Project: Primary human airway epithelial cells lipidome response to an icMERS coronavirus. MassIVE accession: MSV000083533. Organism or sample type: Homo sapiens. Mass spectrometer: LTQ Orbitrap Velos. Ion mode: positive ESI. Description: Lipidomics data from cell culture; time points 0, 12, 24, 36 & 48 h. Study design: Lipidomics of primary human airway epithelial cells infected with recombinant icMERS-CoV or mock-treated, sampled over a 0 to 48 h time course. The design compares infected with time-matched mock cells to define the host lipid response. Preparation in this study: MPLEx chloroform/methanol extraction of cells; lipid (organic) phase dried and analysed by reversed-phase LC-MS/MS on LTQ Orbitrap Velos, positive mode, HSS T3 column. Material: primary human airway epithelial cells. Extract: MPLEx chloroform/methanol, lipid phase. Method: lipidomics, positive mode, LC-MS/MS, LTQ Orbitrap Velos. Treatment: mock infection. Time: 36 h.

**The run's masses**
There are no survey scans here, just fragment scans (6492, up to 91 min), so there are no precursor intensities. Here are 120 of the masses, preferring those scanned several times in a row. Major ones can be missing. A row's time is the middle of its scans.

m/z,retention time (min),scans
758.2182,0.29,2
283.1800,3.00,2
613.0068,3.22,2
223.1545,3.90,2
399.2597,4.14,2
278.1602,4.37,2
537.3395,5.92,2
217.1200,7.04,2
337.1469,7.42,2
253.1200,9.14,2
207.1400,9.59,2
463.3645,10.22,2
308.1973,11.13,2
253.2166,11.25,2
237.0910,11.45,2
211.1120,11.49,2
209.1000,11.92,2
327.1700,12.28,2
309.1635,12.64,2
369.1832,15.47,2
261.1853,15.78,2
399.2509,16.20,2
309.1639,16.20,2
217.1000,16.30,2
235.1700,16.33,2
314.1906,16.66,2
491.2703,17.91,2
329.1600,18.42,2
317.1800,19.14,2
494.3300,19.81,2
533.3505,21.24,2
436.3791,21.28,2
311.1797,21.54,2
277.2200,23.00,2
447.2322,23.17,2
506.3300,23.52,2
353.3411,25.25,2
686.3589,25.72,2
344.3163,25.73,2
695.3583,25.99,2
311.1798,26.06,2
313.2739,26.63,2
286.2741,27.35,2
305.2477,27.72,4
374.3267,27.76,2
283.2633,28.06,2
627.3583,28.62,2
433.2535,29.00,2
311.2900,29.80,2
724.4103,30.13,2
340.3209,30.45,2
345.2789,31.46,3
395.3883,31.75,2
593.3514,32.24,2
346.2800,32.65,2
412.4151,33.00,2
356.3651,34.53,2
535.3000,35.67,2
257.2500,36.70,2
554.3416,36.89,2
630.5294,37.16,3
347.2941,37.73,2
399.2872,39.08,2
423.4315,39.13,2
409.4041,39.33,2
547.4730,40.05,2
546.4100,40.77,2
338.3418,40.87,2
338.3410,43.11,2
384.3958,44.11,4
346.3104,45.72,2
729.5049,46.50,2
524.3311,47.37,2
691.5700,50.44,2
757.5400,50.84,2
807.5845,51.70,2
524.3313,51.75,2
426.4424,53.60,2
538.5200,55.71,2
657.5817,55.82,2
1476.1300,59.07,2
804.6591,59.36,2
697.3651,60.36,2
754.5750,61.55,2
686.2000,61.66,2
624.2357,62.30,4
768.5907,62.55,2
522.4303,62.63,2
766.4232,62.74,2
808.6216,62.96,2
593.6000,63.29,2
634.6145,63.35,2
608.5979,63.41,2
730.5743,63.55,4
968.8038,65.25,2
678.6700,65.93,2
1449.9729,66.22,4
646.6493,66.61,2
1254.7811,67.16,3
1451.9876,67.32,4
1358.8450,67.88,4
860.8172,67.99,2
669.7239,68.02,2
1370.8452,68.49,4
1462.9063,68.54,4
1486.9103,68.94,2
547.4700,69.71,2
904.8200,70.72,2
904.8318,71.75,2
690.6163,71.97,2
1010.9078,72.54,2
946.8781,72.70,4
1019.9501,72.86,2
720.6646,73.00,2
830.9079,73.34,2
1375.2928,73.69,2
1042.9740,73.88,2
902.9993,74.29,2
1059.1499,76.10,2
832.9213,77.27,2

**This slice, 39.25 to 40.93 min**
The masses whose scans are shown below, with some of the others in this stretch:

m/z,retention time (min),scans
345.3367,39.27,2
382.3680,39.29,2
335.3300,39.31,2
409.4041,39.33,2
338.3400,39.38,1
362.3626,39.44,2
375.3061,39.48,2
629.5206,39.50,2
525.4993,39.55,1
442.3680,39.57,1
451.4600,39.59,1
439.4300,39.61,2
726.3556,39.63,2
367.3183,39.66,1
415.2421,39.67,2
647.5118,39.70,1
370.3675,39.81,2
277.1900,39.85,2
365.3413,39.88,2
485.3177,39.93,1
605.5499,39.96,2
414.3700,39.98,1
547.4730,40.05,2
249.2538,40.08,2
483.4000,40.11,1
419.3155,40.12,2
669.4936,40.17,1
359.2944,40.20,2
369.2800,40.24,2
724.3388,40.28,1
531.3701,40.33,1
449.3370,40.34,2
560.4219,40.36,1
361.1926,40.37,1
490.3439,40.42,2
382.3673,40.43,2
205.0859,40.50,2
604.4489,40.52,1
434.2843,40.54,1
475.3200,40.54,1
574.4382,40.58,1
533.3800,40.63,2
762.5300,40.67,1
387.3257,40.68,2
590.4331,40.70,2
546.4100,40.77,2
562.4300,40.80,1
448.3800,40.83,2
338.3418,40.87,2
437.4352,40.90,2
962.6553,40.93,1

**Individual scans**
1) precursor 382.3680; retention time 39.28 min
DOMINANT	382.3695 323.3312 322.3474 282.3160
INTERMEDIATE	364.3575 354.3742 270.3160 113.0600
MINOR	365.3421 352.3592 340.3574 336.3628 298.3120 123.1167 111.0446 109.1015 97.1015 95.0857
C24H48NO2+; most likely C24H47NO2 as [M+H]+. No structure assigned.
Assigned peaks:
- m/z 382.3695 C24H48NO2+ precursor
- m/z 365.3421 C24H45O2+ loss of NH3
- m/z 364.3575 C24H46NO+ loss of H2O
- m/z 354.3742 C23H48NO+ loss of CO
- m/z 352.3592 C23H46NO+ loss of CH2O
- m/z 340.3574 C22H46NO+ loss of C2H2O
- m/z 323.3312 C22H43O+ loss of C2H5NO
- m/z 322.3474 C22H44N+ loss of C2H4O2
- m/z 282.3160 C19H40N+ loss of C5H8O2
- m/z 270.3160 C18H40N+ loss of C6H8O2
- m/z 113.0600 C6H9O2+
- m/z 109.1015 C8H13+
- m/z 97.1015 C7H13+
- m/z 95.0857 C7H11+

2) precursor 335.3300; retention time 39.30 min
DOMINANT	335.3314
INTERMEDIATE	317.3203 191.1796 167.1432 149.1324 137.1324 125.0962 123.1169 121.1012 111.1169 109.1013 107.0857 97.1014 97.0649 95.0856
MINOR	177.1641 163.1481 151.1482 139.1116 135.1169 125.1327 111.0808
Level 3: related to the [M+H-H2O]+ ion of Lactobacillic acid, CCCCCCC1CC1CCCCCCCCCC(=O)O, with +C4H8 (+56.0626 Da). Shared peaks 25, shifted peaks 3. Ion formula C23H43O+. Treat the relationship as a lead only.
Assigned peaks:
- m/z 335.3314 C23H43O+ precursor
- m/z 317.3203 C23H41+ loss of H2O
- m/z 191.1796 C14H23+ loss of C9H20O
- m/z 177.1641 C13H21+ loss of C10H22O
- m/z 167.1432 C11H19O+ loss of C12H24
- m/z 163.1481 C12H19+ loss of C11H24O
- m/z 151.1482 C11H19+ loss of C12H24O
- m/z 149.1324 C11H17+ loss of C12H26O
- m/z 139.1116 C9H15O+ loss of C14H28
- m/z 137.1324 C10H17+ loss of C13H26O
- m/z 135.1169 C10H15+
- m/z 125.1327 C9H17+
- m/z 125.0962 C8H13O+
- m/z 123.1169 C9H15+
- m/z 121.1012 C9H13+
- m/z 111.1169 C8H15+
- m/z 111.0808 C7H11O+
- m/z 109.1013 C8H13+
- m/z 107.0857 C8H11+
- m/z 97.1014 C7H13+
- m/z 97.0649 C6H9O+
- m/z 95.0856 C7H11+

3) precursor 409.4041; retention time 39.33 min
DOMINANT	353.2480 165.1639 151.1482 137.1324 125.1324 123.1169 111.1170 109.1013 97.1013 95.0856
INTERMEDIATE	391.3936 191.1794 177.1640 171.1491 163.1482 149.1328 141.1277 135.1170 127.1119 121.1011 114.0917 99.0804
C27H53O2+; most likely C27H52O2 as [M+H]+. No structure assigned.
Assigned peaks:
- m/z 391.3936 C27H51O+ loss of H2O
- m/z 191.1794 C14H23+
- m/z 177.1640 C13H21+
- m/z 165.1639 C12H21+
- m/z 163.1482 C12H19+
- m/z 151.1482 C11H19+
- m/z 149.1328 C11H17+
- m/z 141.1277 C9H17O+
- m/z 137.1324 C10H17+
- m/z 135.1170 C10H15+
- m/z 127.1119 C8H15O+
- m/z 125.1324 C9H17+
- m/z 123.1169 C9H15+
- m/z 121.1011 C9H13+
- m/z 111.1170 C8H15+
- m/z 109.1013 C8H13+
- m/z 99.0804 C6H11O+
- m/z 97.1013 C7H13+
- m/z 95.0856 C7H11+

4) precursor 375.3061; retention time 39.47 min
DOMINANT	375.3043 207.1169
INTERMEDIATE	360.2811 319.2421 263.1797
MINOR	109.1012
Best ion formula, uncertain: C28H39+.
Assigned peaks:
- m/z 375.3043 C28H39+ precursor
- m/z 360.2811 C27H36+•
- m/z 319.2421 C24H31+ loss of C4H8
- m/z 263.1797 C20H23+ loss of C8H16
- m/z 207.1169 C16H15+ loss of C12H24

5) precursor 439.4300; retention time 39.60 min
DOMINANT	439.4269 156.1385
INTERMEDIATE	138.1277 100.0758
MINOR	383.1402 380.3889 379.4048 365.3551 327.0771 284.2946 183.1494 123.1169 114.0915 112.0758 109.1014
Small ions: 156.1385 C9H18NO+, 138.1277 C9H16N+, 123.1169 C9H15+, 114.0915 C6H12NO+, 112.0758 C6H10NO+, 100.0758 C5H10NO+. Formula: undetermined. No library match.

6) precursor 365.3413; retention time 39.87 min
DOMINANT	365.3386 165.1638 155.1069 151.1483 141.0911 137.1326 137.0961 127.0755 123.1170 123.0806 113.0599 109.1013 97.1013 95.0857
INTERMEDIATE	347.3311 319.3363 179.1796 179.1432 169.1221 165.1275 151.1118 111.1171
The ion is C24H45O2+.
Assigned peaks:
- m/z 365.3386 C24H45O2+ precursor
- m/z 347.3311 C24H43O+ loss of H2O
- m/z 319.3363 C23H43+ loss of CH2O2
- m/z 179.1796 C13H23+ loss of C11H22O2
- m/z 179.1432 C12H19O+ loss of C12H26O
- m/z 169.1221 C10H17O2+ loss of C14H28
- m/z 165.1638 C12H21+
- m/z 165.1275 C11H17O+
- m/z 155.1069 C9H15O2+
- m/z 151.1483 C11H19+
- m/z 151.1118 C10H15O+
- m/z 141.0911 C8H13O2+
- m/z 137.1326 C10H17+
- m/z 137.0961 C9H13O+
- m/z 127.0755 C7H11O2+
- m/z 123.1170 C9H15+
- m/z 123.0806 C8H11O+
- m/z 113.0599 C6H9O2+
- m/z 111.1171 C8H15+
- m/z 109.1013 C8H13+
- m/z 97.1013 C7H13+
- m/z 95.0857 C7H11+

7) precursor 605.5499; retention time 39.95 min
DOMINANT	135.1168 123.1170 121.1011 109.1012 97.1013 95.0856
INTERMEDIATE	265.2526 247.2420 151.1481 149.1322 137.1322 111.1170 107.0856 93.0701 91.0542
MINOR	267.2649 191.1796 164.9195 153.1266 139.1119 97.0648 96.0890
C39H73O4+; most likely C39H74O5 as [M+H-H2O]+. No structure assigned. Class: Glycerolipids.
Assigned peaks:
- m/z 265.2526 C18H33O+
- m/z 247.2420 C18H31+
- m/z 153.1266 C10H17O+
- m/z 151.1481 C11H19+
- m/z 149.1322 C11H17+
- m/z 137.1322 C10H17+
- m/z 135.1168 C10H15+
- m/z 123.1170 C9H15+
- m/z 121.1011 C9H13+
- m/z 111.1170 C8H15+
- m/z 109.1012 C8H13+
- m/z 107.0856 C8H11+
- m/z 97.1013 C7H13+
- m/z 95.0856 C7H11+
- m/z 93.0701 C7H9+
- m/z 91.0542 C7H7+

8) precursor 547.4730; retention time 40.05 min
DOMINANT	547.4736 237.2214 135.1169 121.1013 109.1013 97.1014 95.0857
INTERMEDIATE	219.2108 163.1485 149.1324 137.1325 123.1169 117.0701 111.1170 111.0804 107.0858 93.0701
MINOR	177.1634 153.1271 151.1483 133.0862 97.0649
The ion is C35H63O4+. Class: Glycerolipids.
Assigned peaks:
- m/z 547.4736 C35H63O4+ precursor
- m/z 237.2214 C16H29O+
- m/z 219.2108 C16H27+
- m/z 177.1634 C13H21+
- m/z 163.1485 C12H19+
- m/z 153.1271 C10H17O+
- m/z 151.1483 C11H19+
- m/z 149.1324 C11H17+
- m/z 137.1325 C10H17+
- m/z 135.1169 C10H15+
- m/z 123.1169 C9H15+
- m/z 121.1013 C9H13+
- m/z 117.0701 C9H9+
- m/z 111.1170 C8H15+
- m/z 111.0804 C7H11O+
- m/z 109.1013 C8H13+
- m/z 107.0858 C8H11+
- m/z 97.1014 C7H13+
- m/z 97.0649 C6H9O+
- m/z 95.0857 C7H11+
- m/z 93.0701 C7H9+

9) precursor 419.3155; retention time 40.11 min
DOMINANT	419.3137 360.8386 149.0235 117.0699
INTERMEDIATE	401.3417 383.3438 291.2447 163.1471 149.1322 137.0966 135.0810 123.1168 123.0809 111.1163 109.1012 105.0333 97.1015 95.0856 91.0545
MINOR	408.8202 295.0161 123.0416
C26H43O4+; most likely C26H42O4 as [M+H]+. No structure assigned.
Assigned peaks:
- m/z 419.3137 C26H43O4+ precursor
- m/z 149.1322 C11H17+
- m/z 149.0235 C8H5O3+
- m/z 137.0966 C9H13O+
- m/z 135.0810 C9H11O+
- m/z 123.1168 C9H15+
- m/z 123.0809 C8H11O+
- m/z 117.0699 C9H9+
- m/z 111.1163 C8H15+
- m/z 109.1012 C8H13+
- m/z 105.0333 C7H5O+
- m/z 97.1015 C7H13+
- m/z 95.0856 C7H11+
- m/z 91.0545 C7H7+

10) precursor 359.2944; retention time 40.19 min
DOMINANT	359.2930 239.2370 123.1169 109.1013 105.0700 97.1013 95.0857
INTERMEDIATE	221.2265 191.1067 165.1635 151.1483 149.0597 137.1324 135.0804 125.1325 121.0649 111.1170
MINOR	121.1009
The ion is C24H39O2+.
Assigned peaks:
- m/z 359.2930 C24H39O2+ precursor
- m/z 239.2370 C16H31O+ loss of C8H8O
- m/z 221.2265 C16H29+ loss of C8H10O2
- m/z 191.1067 C12H15O2+ loss of C12H24
- m/z 165.1635 C12H21+ loss of C12H18O2
- m/z 151.1483 C11H19+
- m/z 149.0597 C9H9O2+
- m/z 137.1324 C10H17+
- m/z 135.0804 C9H11O+
- m/z 125.1325 C9H17+
- m/z 123.1169 C9H15+
- m/z 121.0649 C8H9O+
- m/z 111.1170 C8H15+
- m/z 109.1013 C8H13+
- m/z 105.0700 C8H9+
- m/z 97.1013 C7H13+
- m/z 95.0857 C7H11+

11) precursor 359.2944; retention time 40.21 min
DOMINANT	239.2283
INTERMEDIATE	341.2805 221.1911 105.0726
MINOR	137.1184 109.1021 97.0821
The ion is C24H39O2+. This scan alone may not settle the call. Some main peaks are unassigned, so the spectrum may be mixed.

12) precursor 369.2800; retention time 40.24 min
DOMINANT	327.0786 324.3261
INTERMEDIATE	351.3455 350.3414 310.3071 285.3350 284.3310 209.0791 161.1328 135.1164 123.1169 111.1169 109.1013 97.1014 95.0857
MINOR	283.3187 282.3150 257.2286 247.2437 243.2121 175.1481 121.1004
Small ions: 161.1328 C12H17+, 135.1164 C10H15+, 123.1169 C9H15+, 111.1169 C8H15+, 109.1013 C8H13+, 97.1014 C7H13+, 95.0857 C7H11+. Formula: undetermined. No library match.

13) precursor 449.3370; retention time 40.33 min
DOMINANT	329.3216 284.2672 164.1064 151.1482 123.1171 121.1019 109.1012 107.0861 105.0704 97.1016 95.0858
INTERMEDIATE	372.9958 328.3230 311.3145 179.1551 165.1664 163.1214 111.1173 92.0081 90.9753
Best ion formula, uncertain: C26H45N2O4+.
Assigned peaks:
- m/z 329.3216 C24H41+ loss of C2H4N2O4
- m/z 328.3230 C20H42NO2+ loss of C6H3NO2
- m/z 179.1551 C11H19N2+
- m/z 164.1064 C10H14NO+
- m/z 151.1482 C11H19+
- m/z 123.1171 C9H15+
- m/z 121.1019 C9H13+
- m/z 111.1173 C8H15+
- m/z 109.1012 C8H13+
- m/z 107.0861 C8H11+
- m/z 105.0704 C8H9+
- m/z 97.1016 C7H13+
- m/z 95.0858 C7H11+

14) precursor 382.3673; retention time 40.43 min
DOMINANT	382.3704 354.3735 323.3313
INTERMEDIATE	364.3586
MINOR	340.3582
C24H48NO2+; most likely C24H47NO2 as [M+H]+. No structure assigned.
Assigned peaks:
- m/z 382.3704 C24H48NO2+ precursor
- m/z 364.3586 C24H46NO+ loss of H2O
- m/z 354.3735 C23H48NO+ loss of CO
- m/z 340.3582 C22H46NO+ loss of C2H2O
- m/z 323.3313 C22H43O+ loss of C2H5NO

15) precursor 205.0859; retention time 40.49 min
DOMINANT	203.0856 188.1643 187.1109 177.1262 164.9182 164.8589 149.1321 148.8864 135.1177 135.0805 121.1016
Best ion formula, uncertain: C12H13O3+. This scan alone may not settle the call.

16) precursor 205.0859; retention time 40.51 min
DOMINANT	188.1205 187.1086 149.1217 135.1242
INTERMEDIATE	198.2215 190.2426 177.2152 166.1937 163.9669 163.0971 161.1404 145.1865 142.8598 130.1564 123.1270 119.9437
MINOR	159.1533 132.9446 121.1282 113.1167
Best ion formula, uncertain: C12H13O3+. This scan alone may not settle the call. Some main peaks are unassigned, so the spectrum may be mixed.

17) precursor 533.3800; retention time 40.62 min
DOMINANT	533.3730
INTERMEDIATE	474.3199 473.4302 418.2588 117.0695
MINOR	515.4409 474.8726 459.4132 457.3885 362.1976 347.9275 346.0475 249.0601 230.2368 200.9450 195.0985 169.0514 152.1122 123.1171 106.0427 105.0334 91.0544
Small ions: 123.1171 C9H15+, 117.0695 C9H9+, 91.0544 C7H7+. Formula: undetermined. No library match.

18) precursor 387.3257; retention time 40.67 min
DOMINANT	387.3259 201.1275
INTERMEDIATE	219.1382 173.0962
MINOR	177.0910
Best ion formula, uncertain: C26H43O2+.
Assigned peaks:
- m/z 387.3259 C26H43O2+ precursor
- m/z 219.1382 C14H19O2+ loss of C12H24
- m/z 201.1275 C14H17O+ loss of C12H26O
- m/z 177.0910 C11H13O2+
- m/z 173.0962 C12H13O+

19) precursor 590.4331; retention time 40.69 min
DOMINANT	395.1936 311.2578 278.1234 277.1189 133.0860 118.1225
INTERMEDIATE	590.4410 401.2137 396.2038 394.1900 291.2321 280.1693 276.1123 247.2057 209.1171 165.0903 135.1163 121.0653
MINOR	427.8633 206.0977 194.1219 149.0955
Small ions: 135.1163 C10H15+, 133.0860 C6H13O3+, 121.0653 C8H9O+, 118.1225 C6H16NO+. Formula: undetermined. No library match.

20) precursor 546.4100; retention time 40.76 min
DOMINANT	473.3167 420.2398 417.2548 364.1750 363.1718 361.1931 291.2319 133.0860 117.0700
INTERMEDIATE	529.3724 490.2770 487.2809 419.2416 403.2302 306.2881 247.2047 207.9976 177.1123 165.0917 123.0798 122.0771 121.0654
Small ions: 165.0917 C10H13O2+, 133.0860 C6H13O3+, 121.0654 C8H9O+, 117.0700 C9H9+. Formula: undetermined. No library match.

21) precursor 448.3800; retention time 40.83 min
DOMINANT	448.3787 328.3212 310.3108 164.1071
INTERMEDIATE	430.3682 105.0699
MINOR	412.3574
Formula only (level 4): C28H49NO3, [M+H]+.
Assigned peaks:
- m/z 448.3787 C28H50NO3+ precursor
- m/z 430.3682 C28H48NO2+ loss of H2O
- m/z 328.3212 C20H42NO2+ loss of C8H8O
- m/z 310.3108 C20H40NO+ loss of C8H10O2
- m/z 164.1071 C10H14NO+
- m/z 105.0699 C8H9+

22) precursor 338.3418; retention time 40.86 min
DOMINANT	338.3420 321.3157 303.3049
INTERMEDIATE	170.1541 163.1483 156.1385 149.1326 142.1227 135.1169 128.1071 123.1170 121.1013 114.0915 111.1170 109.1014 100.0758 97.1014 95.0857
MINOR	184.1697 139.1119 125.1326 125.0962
C22H44NO+; most likely C22H43NO as [M+H]+. No structure assigned. Class: Fatty Acyls.
Assigned peaks:
- m/z 338.3420 C22H44NO+ precursor
- m/z 321.3157 C22H41O+ loss of NH3
- m/z 303.3049 C22H39+ loss of H2O + NH3
- m/z 184.1697 C11H22NO+ loss of C11H22
- m/z 170.1541 C10H20NO+ loss of C12H24
- m/z 163.1483 C12H19+
- m/z 156.1385 C9H18NO+ loss of C13H26
- m/z 149.1326 C11H17+
- m/z 142.1227 C8H16NO+ loss of C14H28
- m/z 139.1119 C9H15O+ loss of C13H29N
- m/z 135.1169 C10H15+
- m/z 128.1071 C7H14NO+
- m/z 125.1326 C9H17+
- m/z 125.0962 C8H13O+
- m/z 123.1170 C9H15+
- m/z 121.1013 C9H13+
- m/z 114.0915 C6H12NO+
- m/z 111.1170 C8H15+
- m/z 109.1014 C8H13+
- m/z 100.0758 C5H10NO+
- m/z 97.1014 C7H13+
- m/z 95.0857 C7H11+

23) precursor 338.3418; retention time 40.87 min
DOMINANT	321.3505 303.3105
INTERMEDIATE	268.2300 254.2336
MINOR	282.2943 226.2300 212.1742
The ion is C22H44NO+. This scan alone may not settle the call. Some main peaks are unassigned, so the spectrum may be mixed.

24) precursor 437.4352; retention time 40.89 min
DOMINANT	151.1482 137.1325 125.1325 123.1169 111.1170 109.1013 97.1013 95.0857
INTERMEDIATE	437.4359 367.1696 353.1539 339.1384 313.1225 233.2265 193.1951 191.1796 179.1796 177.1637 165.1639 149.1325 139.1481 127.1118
C29H57O2+; most likely C29H56O2 as [M+H]+. No structure assigned.
Assigned peaks:
- m/z 437.4359 C29H57O2+ precursor
- m/z 233.2265 C17H29+
- m/z 193.1951 C14H25+
- m/z 191.1796 C14H23+
- m/z 179.1796 C13H23+
- m/z 177.1637 C13H21+
- m/z 165.1639 C12H21+
- m/z 151.1482 C11H19+
- m/z 149.1325 C11H17+
- m/z 139.1481 C10H19+
- m/z 137.1325 C10H17+
- m/z 127.1118 C8H15O+
- m/z 125.1325 C9H17+
- m/z 123.1169 C9H15+
- m/z 111.1170 C8H15+
- m/z 109.1013 C8H13+
- m/z 97.1013 C7H13+
- m/z 95.0857 C7H11+

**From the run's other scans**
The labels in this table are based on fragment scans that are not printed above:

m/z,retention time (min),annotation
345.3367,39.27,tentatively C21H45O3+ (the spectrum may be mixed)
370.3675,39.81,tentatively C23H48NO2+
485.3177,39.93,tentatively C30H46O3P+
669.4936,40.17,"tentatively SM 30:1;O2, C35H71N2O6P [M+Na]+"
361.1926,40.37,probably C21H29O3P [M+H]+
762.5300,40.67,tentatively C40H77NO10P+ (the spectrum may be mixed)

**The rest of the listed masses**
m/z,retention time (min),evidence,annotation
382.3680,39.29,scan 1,probably C24H47NO2 [M+H]+
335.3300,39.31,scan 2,C23H43O+
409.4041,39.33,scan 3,probably C27H52O2 [M+H]+
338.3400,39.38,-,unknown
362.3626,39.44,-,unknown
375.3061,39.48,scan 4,tentatively C28H39+
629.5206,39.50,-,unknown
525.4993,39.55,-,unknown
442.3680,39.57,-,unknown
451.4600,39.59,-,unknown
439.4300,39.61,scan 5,unknown
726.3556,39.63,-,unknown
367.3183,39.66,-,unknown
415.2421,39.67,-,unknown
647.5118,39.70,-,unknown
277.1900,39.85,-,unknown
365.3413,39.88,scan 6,C24H45O2+
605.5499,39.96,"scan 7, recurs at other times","probably C39H74O5 [M+H-H2O]+ (perhaps background, or a peak's tail)"
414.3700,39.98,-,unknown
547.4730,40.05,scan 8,C35H63O4+
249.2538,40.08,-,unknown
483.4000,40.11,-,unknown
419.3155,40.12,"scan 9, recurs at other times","probably C26H42O4 [M+H]+ (perhaps background, or a peak's tail)"
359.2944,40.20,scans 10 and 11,C24H39O2+
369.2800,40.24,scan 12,unknown
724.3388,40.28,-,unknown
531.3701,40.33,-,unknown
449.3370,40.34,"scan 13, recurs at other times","tentatively C26H45N2O4+ (perhaps background, or a peak's tail)"
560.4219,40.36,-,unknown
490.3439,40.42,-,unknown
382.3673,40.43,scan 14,probably C24H47NO2 [M+H]+
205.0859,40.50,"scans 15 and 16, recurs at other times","tentatively C12H13O3+ (perhaps background, or a peak's tail)"
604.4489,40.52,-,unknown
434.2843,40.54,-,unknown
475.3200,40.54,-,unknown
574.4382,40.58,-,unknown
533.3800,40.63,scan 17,unknown
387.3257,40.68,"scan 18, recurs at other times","tentatively C26H43O2+ (perhaps background, or a peak's tail)"
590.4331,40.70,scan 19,unknown
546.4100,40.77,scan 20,unknown
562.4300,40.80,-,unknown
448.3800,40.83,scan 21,probably C28H49NO3 [M+H]+
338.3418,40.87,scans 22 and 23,probably C22H43NO [M+H]+
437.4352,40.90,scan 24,probably C29H56O2 [M+H]+
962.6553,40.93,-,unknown